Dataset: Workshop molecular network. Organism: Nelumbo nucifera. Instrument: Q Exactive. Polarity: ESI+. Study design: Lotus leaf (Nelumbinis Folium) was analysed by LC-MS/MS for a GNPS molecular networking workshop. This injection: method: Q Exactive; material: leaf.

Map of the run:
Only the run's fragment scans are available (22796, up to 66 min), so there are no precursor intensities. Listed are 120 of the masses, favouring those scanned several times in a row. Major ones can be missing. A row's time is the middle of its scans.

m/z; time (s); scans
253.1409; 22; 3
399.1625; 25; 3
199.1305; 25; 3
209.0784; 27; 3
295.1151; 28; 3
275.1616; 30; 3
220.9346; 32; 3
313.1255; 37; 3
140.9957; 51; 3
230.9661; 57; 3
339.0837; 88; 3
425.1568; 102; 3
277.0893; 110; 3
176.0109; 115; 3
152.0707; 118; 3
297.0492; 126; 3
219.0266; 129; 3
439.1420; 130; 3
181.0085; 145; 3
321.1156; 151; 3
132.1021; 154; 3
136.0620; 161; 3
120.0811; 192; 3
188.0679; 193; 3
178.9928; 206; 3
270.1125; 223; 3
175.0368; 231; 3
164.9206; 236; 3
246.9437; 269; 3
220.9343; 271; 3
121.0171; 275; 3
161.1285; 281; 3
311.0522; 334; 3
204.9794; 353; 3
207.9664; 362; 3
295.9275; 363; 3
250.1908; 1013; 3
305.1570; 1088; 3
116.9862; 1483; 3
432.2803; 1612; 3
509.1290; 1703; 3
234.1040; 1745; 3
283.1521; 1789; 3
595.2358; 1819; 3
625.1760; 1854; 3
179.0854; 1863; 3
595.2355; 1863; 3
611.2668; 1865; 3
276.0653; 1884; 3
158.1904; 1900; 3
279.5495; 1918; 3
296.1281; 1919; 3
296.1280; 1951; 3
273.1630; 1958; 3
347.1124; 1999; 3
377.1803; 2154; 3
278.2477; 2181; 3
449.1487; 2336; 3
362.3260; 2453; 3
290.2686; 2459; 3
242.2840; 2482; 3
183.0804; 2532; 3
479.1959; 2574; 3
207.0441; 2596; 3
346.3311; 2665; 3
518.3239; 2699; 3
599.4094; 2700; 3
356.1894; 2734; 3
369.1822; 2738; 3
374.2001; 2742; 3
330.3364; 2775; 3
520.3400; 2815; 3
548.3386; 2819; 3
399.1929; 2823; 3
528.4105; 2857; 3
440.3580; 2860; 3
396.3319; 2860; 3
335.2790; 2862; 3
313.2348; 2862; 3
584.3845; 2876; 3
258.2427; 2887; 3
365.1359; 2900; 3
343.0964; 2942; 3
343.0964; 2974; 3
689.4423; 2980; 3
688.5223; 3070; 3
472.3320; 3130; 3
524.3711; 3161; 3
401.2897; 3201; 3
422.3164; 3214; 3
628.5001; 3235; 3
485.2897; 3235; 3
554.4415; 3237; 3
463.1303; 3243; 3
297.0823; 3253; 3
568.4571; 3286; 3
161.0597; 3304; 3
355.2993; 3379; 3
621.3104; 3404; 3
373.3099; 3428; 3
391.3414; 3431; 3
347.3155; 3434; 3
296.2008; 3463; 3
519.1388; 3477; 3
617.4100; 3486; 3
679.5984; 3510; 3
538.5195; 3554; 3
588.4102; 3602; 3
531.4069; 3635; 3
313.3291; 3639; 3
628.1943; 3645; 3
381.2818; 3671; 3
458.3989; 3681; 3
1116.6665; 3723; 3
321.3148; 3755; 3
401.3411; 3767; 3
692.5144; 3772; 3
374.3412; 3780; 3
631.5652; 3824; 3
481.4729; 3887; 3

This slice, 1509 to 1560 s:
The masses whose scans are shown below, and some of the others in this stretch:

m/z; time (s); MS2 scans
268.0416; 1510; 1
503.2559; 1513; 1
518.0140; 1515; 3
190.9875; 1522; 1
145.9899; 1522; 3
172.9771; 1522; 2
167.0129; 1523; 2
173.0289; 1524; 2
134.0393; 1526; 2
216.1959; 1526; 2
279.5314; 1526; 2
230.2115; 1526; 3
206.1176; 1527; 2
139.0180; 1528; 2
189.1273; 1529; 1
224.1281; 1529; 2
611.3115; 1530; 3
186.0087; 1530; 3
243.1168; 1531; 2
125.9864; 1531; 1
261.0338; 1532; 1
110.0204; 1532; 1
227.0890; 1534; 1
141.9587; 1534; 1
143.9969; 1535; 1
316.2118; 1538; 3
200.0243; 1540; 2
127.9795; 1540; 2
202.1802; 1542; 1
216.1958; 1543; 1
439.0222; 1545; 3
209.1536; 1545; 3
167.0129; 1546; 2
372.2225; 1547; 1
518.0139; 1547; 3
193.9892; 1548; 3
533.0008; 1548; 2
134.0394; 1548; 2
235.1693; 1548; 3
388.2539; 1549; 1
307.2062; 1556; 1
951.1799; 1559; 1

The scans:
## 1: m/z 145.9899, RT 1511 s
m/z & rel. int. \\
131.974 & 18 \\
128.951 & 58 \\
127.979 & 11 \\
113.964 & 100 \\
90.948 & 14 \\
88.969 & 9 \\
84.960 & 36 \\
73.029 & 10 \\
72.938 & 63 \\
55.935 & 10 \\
Reads as inorganic or metal-containing ion.

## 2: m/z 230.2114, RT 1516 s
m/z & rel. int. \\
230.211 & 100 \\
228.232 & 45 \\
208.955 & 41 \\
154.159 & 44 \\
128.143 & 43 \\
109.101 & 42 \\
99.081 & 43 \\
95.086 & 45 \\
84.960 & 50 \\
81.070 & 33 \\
The ion is C13H28NO2+.
Annotated peaks:
  230.211 precursor
  154.159 C10H20N+ loss of C3H8O2
  109.101 C8H13+
  99.081 C6H11O+
  95.086 C7H11+
  81.070 C6H9+

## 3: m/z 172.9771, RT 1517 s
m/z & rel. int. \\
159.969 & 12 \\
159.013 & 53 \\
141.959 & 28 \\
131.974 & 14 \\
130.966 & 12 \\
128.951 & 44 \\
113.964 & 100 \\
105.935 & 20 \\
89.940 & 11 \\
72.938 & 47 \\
Reads as inorganic or metal-containing ion.

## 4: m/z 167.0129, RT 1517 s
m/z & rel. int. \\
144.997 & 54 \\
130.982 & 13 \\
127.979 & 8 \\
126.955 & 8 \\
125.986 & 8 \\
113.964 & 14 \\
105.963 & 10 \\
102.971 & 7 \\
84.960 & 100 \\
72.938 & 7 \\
Reads as inorganic or metal-containing ion.

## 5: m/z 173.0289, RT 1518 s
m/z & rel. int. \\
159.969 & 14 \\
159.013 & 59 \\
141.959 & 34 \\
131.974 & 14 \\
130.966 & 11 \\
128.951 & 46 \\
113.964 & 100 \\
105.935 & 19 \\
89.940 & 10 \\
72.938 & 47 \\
Reads as inorganic or metal-containing ion.

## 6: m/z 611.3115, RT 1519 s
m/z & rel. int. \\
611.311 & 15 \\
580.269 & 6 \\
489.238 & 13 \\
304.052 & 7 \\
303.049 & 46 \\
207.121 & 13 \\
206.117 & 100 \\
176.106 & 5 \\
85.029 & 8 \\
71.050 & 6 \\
Ion C37H43N2O6+, likely [M+H]+ of C37H42N2O6; structure open. Likely class: Isoquinolines and derivatives.
Annotated peaks:
  611.311 precursor
  580.269 C36H38NO6+ loss of CH5N
  489.238 C29H33N2O5+
  206.117 C12H16NO2+
  176.106 C11H14NO+
  85.029 C4H5O2+
  71.050 C4H7O+
Structure candidates for C37H42N2O6 [M+H]+, most likely first:
  16% Liensinine, COc1cc2c(cc1OC)C(Cc1ccc(O)c(Oc3cc4c(cc3OC)CCN(C)C4Cc3ccc(O)cc3)c1)N(C)CC2
  4% COc1cc2c(cc1OC)C(Cc1ccc(Oc3c(OC)cc4c(c3O)C(Cc3ccc(O)cc3)N(C)CC4)cc1)N(C)CC2 (in silico)
  80% not listed

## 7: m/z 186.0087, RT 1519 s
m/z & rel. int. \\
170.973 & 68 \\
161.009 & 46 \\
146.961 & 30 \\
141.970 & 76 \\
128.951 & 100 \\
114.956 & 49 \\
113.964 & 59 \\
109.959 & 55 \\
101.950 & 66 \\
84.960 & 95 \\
Reads as inorganic or metal-containing ion.

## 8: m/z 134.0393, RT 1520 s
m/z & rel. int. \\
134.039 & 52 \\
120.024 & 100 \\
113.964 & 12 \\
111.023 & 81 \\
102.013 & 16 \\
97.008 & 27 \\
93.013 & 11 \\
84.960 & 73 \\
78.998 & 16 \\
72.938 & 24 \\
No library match. Formula: undetermined. Mass differences fit CH4O to 102.013.

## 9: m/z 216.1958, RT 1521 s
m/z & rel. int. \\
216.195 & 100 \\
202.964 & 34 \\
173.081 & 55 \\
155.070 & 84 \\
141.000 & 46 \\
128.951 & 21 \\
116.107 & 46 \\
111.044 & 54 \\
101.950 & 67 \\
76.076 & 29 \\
Tentative composition C12H26NO2+. Much of the strong signal is not assigned to this ion.

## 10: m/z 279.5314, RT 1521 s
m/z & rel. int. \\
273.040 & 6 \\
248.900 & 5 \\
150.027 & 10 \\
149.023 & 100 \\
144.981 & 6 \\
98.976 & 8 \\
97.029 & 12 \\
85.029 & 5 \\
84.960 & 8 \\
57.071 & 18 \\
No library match. Formula: undetermined.

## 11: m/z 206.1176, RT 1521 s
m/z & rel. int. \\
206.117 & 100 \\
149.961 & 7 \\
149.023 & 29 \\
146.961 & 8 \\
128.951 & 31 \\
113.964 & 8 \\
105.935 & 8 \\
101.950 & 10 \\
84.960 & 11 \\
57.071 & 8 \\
Tentative composition C12H16NO2+. May be an in-source fragment.

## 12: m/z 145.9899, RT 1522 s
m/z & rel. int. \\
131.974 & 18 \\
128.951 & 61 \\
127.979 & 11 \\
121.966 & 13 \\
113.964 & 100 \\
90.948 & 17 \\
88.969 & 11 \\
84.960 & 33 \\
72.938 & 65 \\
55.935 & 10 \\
Reads as inorganic or metal-containing ion.

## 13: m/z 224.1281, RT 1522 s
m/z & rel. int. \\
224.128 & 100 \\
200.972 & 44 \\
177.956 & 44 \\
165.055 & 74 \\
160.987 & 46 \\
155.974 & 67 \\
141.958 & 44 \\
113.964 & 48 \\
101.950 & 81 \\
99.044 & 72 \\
Tentative composition C12H18NO3+. Much of the strong signal is not assigned to this ion.

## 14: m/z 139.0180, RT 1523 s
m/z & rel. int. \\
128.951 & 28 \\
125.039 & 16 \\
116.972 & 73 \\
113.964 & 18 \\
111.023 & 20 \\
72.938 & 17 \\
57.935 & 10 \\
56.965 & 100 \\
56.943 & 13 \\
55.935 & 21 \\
Reads as inorganic or metal-containing ion.

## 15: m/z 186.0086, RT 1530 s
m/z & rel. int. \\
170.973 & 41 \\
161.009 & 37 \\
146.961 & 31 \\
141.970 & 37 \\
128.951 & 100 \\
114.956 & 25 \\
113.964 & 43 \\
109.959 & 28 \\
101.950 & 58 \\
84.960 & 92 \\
Reads as inorganic or metal-containing ion.

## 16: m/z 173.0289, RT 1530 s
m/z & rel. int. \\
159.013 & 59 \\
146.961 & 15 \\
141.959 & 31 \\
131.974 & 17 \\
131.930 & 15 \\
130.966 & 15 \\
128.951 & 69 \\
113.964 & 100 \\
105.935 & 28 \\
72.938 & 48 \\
Reads as inorganic or metal-containing ion.

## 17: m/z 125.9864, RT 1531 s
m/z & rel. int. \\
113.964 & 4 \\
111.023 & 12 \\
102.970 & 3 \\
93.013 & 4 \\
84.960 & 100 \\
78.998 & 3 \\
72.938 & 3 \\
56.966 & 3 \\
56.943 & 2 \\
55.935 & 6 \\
Reads as inorganic or metal-containing ion.

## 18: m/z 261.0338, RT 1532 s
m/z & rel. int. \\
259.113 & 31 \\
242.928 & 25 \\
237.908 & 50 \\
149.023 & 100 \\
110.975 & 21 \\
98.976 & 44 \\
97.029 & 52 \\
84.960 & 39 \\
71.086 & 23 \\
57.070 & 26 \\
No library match. Formula: undetermined. Low-mass fragments fit 149.023 C8H5O3+, 57.070 C4H9+. Possible markers: 149.023 (phthalate).

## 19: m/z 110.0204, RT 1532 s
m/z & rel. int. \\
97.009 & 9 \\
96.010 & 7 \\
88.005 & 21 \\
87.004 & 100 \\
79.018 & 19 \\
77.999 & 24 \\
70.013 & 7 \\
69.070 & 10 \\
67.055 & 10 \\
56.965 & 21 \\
Reads as inorganic or metal-containing ion. A better scan would help confirm this.

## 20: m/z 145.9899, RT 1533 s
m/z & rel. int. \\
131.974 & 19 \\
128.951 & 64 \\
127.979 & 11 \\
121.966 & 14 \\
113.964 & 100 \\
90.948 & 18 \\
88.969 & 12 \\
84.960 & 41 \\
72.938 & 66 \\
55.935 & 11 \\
Reads as inorganic or metal-containing ion.

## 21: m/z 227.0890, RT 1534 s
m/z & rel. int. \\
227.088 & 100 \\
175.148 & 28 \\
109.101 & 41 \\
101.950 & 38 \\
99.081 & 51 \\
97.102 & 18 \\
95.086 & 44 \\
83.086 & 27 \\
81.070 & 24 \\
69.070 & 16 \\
Ion C9H16NaO5+, likely [M+Na]+ of C9H16O5; structure open.
Annotated peaks:
  227.088 precursor
  109.101 C8H13+
  99.081 C6H11O+
  97.102 C7H13+
  95.086 C7H11+
  83.086 C6H11+
  81.070 C6H9+
  69.070 C5H9+

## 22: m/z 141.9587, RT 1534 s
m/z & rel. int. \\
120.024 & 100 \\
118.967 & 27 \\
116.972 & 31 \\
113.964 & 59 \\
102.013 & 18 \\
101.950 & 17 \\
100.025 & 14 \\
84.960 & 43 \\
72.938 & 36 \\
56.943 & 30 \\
Reads as inorganic or metal-containing ion.

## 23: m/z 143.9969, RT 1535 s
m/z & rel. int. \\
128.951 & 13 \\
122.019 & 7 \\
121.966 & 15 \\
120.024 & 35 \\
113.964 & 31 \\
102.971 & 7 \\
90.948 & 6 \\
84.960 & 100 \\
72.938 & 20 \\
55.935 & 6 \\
Reads as inorganic or metal-containing ion.

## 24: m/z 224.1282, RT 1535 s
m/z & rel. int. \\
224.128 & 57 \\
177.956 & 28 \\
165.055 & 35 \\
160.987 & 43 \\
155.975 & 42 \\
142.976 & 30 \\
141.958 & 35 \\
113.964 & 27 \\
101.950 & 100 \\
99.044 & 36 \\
Tentative composition C12H18NO3+. Much of the strong signal is not assigned to this ion.

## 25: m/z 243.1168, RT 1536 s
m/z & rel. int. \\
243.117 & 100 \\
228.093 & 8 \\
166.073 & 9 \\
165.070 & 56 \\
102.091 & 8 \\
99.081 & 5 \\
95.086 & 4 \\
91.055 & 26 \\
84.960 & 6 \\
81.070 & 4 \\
Tentative composition C19H15+.
Annotated peaks:
  243.117 precursor
  228.093 C18H12+•
  165.070 C13H9+ loss of C6H6
  91.055 C7H7+
Structure candidates for C19H16O [M+H-H2O]+, most likely first:
  34% Triphenylmethanol, OC(c1ccccc1)(c1ccccc1)c1ccccc1
  66% not listed

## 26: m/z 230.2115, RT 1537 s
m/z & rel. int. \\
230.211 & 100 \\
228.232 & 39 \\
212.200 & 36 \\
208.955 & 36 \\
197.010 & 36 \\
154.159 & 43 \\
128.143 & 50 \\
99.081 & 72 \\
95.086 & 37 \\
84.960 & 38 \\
The ion is C13H28NO2+.
Annotated peaks:
  230.211 precursor
  212.200 C13H26NO+ loss of H2O
  154.159 C10H20N+ loss of C3H8O2
  99.081 C6H11O+
  95.086 C7H11+

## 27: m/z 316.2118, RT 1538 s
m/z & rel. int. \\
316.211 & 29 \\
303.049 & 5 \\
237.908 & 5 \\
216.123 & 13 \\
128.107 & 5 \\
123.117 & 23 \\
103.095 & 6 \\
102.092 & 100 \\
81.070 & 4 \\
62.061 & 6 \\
Tentatively COC(=O)CCC(=O)OCCN1C(C)(C)CC(O)CC1(C)C or a related isomer (C16H29NO5, [M+H]+).
Annotated peaks:
  316.211 precursor
  216.123 C10H18NO4+
  128.107 C7H14NO+
  123.117 C9H15+
  102.092 C5H12NO+
  81.070 C6H9+
  62.061 C2H8NO+
Structure candidates for C16H29NO5 [M+H]+, most likely first:
  21% COC(=O)CCC(=O)OCCN1C(C)(C)CC(O)CC1(C)C
  6% C=C(CC(=O)OC)OOCCN1C(C)(C)CC(O)CC1(C)C
  5% COC(=O)CCC(=O)OCCN1C(C)(C)CCC(O)C1(C)C
  3% COC(=O)CCC(=O)OC1CC(C)(C)N(CCO)C(C)(C)C1 (in silico)
  65% not listed

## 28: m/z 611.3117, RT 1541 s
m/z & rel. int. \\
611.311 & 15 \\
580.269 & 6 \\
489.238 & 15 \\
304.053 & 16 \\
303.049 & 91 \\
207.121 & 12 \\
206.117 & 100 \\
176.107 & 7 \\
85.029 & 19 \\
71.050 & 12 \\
Ion C37H43N2O6+, likely [M+H]+ of C37H42N2O6; structure open. Likely class: Isoquinolines and derivatives.
Annotated peaks:
  611.311 precursor
  580.269 C36H38NO6+ loss of CH5N
  489.238 C29H33N2O5+
  206.117 C12H16NO2+
  176.107 C11H14NO+
  85.029 C4H5O2+
  71.050 C4H7O+
Structure candidates for C37H42N2O6 [M+H]+, most likely first:
  16% Liensinine, COc1cc2c(cc1OC)C(Cc1ccc(O)c(Oc3cc4c(cc3OC)CCN(C)C4Cc3ccc(O)cc3)c1)N(C)CC2
  4% COc1cc2c(cc1OC)C(Cc1ccc(Oc3c(OC)cc4c(c3O)C(Cc3ccc(O)cc3)N(C)CC4)cc1)N(C)CC2 (in silico)
  80% not listed

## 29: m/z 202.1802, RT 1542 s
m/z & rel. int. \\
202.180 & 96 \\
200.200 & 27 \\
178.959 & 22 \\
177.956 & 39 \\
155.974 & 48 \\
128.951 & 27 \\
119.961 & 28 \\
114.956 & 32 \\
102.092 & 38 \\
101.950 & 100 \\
Tentative composition C11H24NO2+. Much of the strong signal is not assigned to this ion.

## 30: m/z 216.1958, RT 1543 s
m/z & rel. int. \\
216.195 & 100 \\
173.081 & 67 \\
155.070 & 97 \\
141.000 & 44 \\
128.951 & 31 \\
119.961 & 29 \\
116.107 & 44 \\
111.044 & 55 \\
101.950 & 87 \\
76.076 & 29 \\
Tentative composition C12H26NO2+. Much of the strong signal is not assigned to this ion.

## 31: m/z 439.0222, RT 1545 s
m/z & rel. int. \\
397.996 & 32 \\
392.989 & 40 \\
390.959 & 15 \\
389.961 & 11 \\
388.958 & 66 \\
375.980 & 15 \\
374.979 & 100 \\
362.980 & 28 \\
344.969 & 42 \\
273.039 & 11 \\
Reads as inorganic or metal-containing ion.

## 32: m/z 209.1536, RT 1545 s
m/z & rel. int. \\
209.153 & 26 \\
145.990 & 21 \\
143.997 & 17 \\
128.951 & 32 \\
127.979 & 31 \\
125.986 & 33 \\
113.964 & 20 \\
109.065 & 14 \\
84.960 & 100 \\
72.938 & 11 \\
Tentative composition C13H21O2+. Much of the strong signal is not assigned to this ion.

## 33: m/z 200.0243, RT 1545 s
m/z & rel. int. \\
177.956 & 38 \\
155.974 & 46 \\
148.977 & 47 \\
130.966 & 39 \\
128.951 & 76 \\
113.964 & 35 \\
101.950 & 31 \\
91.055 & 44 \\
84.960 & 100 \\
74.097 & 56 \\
Reads as inorganic or metal-containing ion.

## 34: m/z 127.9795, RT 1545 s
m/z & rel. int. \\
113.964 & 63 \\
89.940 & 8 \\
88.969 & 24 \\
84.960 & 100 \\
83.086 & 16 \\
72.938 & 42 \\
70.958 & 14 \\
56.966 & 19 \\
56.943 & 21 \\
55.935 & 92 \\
Reads as inorganic or metal-containing ion.

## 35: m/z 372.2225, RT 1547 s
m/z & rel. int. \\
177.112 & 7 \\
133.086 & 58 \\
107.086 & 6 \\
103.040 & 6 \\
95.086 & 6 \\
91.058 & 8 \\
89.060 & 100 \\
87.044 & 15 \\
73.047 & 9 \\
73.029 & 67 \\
Ion C15H34NO9+, likely [M+NH4]+ of C15H30O9; structure open.
Annotated peaks:
  177.112 C8H17O4+
  133.086 C6H13O3+
  107.086 C8H11+
  103.040 C4H7O3+
  95.086 C7H11+
  89.060 C4H9O2+
  87.044 C4H7O2+
  73.029 C3H5O2+
Structure candidates for C15H30O9 [M+NH4]+, most likely first:
  25% O=C(O)CCOCCOCCOCCOCCOCCOCCO
  10% O=COCCOCCOCCOCCOCCOCCOCCO (in silico)
  65% not listed

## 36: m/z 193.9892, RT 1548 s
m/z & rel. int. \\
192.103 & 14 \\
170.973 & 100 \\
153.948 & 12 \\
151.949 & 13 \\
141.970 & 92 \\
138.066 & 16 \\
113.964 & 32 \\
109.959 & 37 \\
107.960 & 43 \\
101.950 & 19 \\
Reads as inorganic or metal-containing ion.

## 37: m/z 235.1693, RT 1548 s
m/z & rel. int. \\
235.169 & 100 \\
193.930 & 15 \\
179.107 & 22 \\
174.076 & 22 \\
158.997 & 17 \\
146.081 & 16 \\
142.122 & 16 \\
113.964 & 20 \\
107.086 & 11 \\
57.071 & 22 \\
The ion is C15H23O2+.

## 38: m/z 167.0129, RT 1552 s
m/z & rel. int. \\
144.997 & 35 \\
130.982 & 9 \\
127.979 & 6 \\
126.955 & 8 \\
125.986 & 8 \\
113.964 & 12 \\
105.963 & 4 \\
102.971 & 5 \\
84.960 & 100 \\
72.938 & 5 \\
Reads as inorganic or metal-containing ion.

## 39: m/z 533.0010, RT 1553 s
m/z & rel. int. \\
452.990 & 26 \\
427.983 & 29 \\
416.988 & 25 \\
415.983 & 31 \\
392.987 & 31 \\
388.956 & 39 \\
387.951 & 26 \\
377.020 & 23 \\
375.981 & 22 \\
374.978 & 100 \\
Reads as inorganic or metal-containing ion.

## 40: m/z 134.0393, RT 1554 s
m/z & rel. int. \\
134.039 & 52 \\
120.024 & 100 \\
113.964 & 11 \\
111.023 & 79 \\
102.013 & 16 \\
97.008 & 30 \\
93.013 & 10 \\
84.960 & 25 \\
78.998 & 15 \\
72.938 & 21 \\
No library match. Formula: undetermined. Mass differences fit CH4O to 102.013.

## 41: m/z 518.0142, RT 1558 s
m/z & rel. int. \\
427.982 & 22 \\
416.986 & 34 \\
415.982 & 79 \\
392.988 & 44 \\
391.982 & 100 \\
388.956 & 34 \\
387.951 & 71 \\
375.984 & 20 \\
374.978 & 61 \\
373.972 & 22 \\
Reads as inorganic or metal-containing ion.

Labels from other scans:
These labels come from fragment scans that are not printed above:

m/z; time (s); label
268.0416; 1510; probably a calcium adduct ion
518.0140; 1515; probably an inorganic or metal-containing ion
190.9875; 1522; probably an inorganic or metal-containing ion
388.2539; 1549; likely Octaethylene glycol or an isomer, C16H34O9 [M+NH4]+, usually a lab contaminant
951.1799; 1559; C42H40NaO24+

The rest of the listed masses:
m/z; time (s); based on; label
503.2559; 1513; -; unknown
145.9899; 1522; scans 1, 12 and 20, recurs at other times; probably an inorganic or metal-containing ion (perhaps background, or a peak's tail)
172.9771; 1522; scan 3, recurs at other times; probably an inorganic or metal-containing ion (perhaps background, or a peak's tail)
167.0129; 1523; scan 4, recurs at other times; probably an inorganic or metal-containing ion (perhaps background, or a peak's tail)
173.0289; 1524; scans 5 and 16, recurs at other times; probably an inorganic or metal-containing ion (perhaps background, or a peak's tail)
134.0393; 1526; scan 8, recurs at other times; unknown (perhaps background, or a peak's tail)
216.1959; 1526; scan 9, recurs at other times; tentatively C12H26NO2+ (the spectrum may be mixed) (perhaps background, or a peak's tail)
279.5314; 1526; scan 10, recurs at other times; unknown (perhaps background, or a peak's tail)
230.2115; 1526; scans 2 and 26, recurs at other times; C13H28NO2+ (perhaps background, or a peak's tail)
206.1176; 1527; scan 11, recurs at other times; tentatively C12H16NO2+ (perhaps background, or a peak's tail)
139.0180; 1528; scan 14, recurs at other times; probably an inorganic or metal-containing ion (perhaps background, or a peak's tail)
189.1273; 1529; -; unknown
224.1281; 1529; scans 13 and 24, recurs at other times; tentatively C12H18NO3+ (the spectrum may be mixed) (perhaps background, or a peak's tail)
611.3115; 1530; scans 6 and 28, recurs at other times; probably C37H42N2O6 [M+H]+ (perhaps background, or a peak's tail)
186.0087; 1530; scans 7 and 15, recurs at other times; probably an inorganic or metal-containing ion (perhaps background, or a peak's tail)
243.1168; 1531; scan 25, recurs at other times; tentatively C19H15+ (perhaps background, or a peak's tail)
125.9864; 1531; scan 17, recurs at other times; probably an inorganic or metal-containing ion (perhaps background, or a peak's tail)
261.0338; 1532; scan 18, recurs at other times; unknown (perhaps background, or a peak's tail)
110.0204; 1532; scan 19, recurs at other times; probably an inorganic or metal-containing ion (perhaps background, or a peak's tail)
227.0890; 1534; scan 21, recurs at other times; probably C9H16O5 [M+Na]+ (perhaps background, or a peak's tail)
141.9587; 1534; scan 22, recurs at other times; probably an inorganic or metal-containing ion (perhaps background, or a peak's tail)
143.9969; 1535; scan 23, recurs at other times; probably an inorganic or metal-containing ion (perhaps background, or a peak's tail)
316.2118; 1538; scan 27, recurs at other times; tentatively COC(=O)CCC(=O)OCCN1C(C)(C)CC(O)CC1(C)C or an isomer, C16H29NO5 [M+H]+, usually a lab contaminant (perhaps background, or a peak's tail)
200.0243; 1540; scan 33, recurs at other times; probably an inorganic or metal-containing ion (perhaps background, or a peak's tail)
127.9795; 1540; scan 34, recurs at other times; probably an inorganic or metal-containing ion (perhaps background, or a peak's tail)
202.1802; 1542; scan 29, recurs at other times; tentatively C11H24NO2+ (the spectrum may be mixed) (perhaps background, or a peak's tail)
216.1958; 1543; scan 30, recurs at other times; tentatively C12H26NO2+ (the spectrum may be mixed) (perhaps background, or a peak's tail)
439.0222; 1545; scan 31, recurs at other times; probably an inorganic or metal-containing ion (perhaps background, or a peak's tail)
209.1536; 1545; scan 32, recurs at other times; tentatively C13H21O2+ (the spectrum may be mixed) (perhaps background, or a peak's tail)
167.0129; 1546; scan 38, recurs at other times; probably an inorganic or metal-containing ion (perhaps background, or a peak's tail)
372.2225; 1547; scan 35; probably C15H30O9 [M+NH4]+
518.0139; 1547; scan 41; probably an inorganic or metal-containing ion
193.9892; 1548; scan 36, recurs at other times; probably an inorganic or metal-containing ion (perhaps background, or a peak's tail)
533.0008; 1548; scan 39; probably an inorganic or metal-containing ion
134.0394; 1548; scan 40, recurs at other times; unknown (perhaps background, or a peak's tail)
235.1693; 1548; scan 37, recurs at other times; probably C15H23O2+ (perhaps background, or a peak's tail)
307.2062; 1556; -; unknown